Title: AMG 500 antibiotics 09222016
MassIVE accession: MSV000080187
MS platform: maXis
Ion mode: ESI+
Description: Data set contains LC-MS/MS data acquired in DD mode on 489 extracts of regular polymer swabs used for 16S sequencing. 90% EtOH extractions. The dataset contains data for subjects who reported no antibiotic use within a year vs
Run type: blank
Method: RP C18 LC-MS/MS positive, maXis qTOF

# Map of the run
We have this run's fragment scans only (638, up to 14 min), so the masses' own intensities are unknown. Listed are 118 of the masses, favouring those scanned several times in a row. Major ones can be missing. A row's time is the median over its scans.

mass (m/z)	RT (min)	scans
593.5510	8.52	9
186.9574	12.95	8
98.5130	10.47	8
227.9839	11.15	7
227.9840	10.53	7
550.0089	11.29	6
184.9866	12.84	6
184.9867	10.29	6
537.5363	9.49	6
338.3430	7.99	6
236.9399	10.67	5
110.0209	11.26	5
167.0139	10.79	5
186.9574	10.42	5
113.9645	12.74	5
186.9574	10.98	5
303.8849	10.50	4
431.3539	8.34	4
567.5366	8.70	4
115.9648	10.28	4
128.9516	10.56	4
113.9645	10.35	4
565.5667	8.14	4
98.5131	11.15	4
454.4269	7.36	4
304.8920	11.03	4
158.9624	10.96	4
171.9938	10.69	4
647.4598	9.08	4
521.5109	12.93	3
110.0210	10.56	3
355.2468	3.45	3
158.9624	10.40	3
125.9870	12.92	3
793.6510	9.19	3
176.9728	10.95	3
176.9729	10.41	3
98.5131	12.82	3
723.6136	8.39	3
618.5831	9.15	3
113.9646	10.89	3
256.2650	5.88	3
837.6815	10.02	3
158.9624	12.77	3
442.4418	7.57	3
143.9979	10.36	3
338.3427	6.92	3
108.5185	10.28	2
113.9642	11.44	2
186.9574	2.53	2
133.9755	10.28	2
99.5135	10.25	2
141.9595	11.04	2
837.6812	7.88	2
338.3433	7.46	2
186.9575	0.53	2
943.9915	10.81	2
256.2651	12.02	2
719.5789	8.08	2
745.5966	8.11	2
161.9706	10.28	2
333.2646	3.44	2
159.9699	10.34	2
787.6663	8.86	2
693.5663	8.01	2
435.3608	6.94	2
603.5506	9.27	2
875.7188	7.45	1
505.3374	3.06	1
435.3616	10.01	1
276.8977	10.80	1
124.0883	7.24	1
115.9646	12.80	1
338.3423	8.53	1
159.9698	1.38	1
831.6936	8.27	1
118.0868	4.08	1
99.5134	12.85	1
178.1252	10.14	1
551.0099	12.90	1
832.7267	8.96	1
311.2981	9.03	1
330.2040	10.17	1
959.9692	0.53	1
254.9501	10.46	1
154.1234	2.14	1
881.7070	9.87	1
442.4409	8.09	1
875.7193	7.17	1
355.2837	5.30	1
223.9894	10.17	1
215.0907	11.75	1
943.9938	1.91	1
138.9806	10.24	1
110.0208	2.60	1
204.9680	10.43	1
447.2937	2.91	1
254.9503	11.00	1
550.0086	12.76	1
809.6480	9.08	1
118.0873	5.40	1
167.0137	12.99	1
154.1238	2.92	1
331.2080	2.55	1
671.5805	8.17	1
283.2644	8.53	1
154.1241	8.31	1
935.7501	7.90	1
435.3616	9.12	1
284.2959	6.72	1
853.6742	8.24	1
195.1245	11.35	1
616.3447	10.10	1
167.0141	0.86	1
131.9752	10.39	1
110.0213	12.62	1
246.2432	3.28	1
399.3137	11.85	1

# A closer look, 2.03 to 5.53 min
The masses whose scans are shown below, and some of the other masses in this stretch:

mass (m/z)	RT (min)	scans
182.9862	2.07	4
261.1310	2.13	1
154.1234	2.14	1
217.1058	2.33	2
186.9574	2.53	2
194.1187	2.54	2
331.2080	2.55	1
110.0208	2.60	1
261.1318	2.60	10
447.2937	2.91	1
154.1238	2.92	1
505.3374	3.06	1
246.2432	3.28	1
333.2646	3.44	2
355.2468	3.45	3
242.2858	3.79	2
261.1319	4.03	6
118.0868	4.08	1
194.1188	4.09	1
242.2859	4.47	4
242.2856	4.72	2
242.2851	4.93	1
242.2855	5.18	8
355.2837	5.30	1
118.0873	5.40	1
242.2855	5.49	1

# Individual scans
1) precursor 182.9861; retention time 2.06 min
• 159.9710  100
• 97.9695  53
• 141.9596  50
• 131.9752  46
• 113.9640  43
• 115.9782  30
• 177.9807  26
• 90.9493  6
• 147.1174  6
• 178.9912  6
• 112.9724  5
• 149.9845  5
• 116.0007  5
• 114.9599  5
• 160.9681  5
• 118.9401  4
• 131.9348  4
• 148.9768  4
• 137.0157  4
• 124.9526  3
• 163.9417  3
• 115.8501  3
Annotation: Reads as inorganic or metal-containing ion.

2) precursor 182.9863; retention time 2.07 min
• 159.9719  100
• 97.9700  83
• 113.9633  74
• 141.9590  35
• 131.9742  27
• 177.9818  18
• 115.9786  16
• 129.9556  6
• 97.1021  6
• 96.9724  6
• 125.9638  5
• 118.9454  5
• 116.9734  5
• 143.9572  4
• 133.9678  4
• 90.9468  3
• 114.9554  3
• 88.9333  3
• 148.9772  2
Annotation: Reads as inorganic or metal-containing ion.

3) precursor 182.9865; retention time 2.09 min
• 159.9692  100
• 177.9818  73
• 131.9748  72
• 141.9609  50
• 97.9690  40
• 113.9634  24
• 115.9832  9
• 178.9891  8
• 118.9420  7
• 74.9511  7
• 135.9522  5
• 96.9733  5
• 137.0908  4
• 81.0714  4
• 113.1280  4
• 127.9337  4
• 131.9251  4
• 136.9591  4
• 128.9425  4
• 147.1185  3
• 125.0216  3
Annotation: Reads as inorganic or metal-containing ion.

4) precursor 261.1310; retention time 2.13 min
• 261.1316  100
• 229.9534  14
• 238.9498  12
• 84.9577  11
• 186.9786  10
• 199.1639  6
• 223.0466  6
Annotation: Ion formula C10H22NaO6+; adduct and structure open. Another ion of the same compound would help confirm this.

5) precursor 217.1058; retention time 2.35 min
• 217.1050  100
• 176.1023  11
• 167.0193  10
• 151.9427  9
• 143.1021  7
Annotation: Best ion formula, uncertain: C9H14N4NaO+. A better scan would help confirm this.

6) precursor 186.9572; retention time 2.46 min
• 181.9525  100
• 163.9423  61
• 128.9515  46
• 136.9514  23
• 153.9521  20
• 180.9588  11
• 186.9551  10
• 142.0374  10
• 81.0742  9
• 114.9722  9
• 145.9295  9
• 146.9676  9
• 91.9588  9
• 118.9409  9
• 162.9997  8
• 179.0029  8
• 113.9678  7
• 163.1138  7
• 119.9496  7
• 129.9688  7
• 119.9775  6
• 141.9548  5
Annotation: Reads as inorganic or metal-containing ion.

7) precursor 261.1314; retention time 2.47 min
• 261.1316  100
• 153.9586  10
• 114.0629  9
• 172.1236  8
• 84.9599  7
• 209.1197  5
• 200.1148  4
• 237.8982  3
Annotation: Best ion formula, uncertain: C10H22NaO6+. Another ion of the same compound would help confirm this.

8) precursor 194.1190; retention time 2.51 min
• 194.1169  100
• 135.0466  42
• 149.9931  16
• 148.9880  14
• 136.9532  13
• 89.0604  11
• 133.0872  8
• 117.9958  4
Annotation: Best ion formula, uncertain: C11H16NO2+. A better scan would help confirm this.

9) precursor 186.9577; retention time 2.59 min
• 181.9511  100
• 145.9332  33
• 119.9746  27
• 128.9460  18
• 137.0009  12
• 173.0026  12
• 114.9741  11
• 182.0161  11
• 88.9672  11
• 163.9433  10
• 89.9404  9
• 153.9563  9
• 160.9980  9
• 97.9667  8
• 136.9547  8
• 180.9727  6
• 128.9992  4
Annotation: Reads as inorganic or metal-containing ion. A better scan would help confirm this.

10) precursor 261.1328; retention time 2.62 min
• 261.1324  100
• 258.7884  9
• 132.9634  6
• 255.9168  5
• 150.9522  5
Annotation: Best ion formula, uncertain: C12H21O6+. Another ion of the same compound would help confirm this.

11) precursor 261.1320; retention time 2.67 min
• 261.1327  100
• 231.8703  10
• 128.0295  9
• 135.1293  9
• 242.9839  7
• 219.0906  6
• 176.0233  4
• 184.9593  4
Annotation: Best ion formula, uncertain: C12H21O6+. Another ion of the same compound would help confirm this.

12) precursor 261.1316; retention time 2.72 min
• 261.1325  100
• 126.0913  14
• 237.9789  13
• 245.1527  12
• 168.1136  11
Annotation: Best ion formula, uncertain: C12H21O6+. Another ion of the same compound would help confirm this.

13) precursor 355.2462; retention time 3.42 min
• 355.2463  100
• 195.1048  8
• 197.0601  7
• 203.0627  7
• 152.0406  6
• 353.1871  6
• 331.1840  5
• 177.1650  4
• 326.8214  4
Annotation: Best ion formula, uncertain: C18H36NaO5+. Another ion of the same compound would help confirm this.

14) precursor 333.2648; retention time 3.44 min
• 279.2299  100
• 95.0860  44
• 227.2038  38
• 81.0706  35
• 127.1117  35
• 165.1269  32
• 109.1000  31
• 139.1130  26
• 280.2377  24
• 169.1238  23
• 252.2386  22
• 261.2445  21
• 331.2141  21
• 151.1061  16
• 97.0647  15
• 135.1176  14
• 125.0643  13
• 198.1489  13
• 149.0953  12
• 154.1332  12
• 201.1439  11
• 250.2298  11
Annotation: Ion C18H37O5+, likely [M+H]+ of C18H36O5; structure open. Class: Fatty Acyls.
Assigned peaks: 279.2299 C18H31O2+ | 165.1269 C11H17O+ | 149.0953 C10H13O+ | 135.1176 C10H15+ | 127.1117 C8H15O+ | 97.0647 C6H9O+ | 95.0860 C7H11+ | 81.0706 C6H9+

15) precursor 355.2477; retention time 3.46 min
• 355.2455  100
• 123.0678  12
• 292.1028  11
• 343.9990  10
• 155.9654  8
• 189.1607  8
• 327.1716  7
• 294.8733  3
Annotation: Elutes with scan 14, and the two masses fit one molecule, C18H36O5, as [M+H]+ there and [M+Na]+ here. So this ion is probably C18H36NaO5+.

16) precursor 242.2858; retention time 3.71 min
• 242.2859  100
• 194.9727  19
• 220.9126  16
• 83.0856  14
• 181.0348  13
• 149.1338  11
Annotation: Best ion formula, uncertain: C16H36N+. A better scan would help confirm this.

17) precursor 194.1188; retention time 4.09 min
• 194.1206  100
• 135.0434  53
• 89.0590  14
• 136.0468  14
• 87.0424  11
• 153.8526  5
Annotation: Formula candidates: C11H16NO2+, score 0.25.

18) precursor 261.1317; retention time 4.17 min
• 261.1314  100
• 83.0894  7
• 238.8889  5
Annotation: Best ion formula, uncertain: C10H22NaO6+. A better scan would help confirm this.

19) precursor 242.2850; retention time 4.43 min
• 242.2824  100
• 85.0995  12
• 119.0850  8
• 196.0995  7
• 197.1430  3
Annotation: Best ion formula, uncertain: C16H36N+. A better scan would help confirm this.

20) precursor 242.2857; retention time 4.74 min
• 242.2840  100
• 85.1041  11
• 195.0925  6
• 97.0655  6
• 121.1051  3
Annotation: Best ion formula, uncertain: C16H36N+. A better scan would help confirm this.

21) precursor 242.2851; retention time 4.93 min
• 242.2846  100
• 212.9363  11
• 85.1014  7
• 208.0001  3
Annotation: Best ion formula, uncertain: C16H36N+.

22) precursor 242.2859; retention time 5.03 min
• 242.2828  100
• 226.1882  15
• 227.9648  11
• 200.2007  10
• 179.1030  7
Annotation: Best ion formula, uncertain: C16H36N+. A better scan would help confirm this.

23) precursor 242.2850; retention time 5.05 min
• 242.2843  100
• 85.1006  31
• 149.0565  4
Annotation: Best ion formula, uncertain: C16H36N+. A better scan would help confirm this.
Assigned peaks: 242.2843 C16H36N+ precursor | 85.1006 C6H13+

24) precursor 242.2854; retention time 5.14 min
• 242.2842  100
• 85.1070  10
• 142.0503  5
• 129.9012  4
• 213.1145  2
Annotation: Ion formula C16H36N+; adduct and structure open. A better scan would help confirm this.

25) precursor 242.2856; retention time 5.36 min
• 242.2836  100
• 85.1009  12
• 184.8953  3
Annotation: Best ion formula, uncertain: C16H36N+. A better scan would help confirm this.
Assigned peaks: 242.2836 C16H36N+ precursor | 85.1009 C6H13+

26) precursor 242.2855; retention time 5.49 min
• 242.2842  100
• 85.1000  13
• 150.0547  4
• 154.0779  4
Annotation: Ion formula C16H36N+; adduct and structure open. A better scan would help confirm this.

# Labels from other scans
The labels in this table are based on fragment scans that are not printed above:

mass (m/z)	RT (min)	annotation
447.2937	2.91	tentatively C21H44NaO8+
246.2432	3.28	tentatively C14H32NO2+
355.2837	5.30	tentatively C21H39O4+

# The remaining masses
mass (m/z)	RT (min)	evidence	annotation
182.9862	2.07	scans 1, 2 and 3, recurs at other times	probably an inorganic or metal-containing ion (perhaps background, or a peak's tail)
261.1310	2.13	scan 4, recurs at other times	probably C10H22NaO6+ (perhaps background, or a peak's tail)
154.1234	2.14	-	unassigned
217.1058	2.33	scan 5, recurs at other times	tentatively C9H14N4NaO+ (perhaps background, or a peak's tail)
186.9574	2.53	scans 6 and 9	probably an inorganic or metal-containing ion
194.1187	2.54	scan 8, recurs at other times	tentatively C11H16NO2+ (perhaps background, or a peak's tail)
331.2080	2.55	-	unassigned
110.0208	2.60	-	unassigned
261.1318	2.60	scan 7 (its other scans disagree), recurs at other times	tentatively C10H22NaO6+ (perhaps background, or a peak's tail)
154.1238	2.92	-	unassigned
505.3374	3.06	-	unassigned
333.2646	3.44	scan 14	probably C18H36O5 [M+H]+
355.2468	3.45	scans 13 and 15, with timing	probably [M+Na]+ of the molecule that gives 333.2646 (C18H36O5)
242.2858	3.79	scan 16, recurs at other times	tentatively C16H36N+ (perhaps background, or a peak's tail)
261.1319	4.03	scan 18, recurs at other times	tentatively C10H22NaO6+ (perhaps background, or a peak's tail)
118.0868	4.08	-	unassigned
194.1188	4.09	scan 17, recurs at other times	unassigned (perhaps background, or a peak's tail)
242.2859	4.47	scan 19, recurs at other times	tentatively C16H36N+ (perhaps background, or a peak's tail)
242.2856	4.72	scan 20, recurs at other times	tentatively C16H36N+ (perhaps background, or a peak's tail)
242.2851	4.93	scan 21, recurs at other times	tentatively C16H36N+ (perhaps background, or a peak's tail)
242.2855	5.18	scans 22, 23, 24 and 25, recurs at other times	tentatively C16H36N+ (perhaps background, or a peak's tail)
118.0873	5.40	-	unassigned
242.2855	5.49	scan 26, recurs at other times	probably C16H36N+ (perhaps background, or a peak's tail)

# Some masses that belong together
- At 3.44 min, 2 masses probably come from one molecule, C18H36O5: 333.2646 [M+H]+ and 355.2468 [M+Na]+.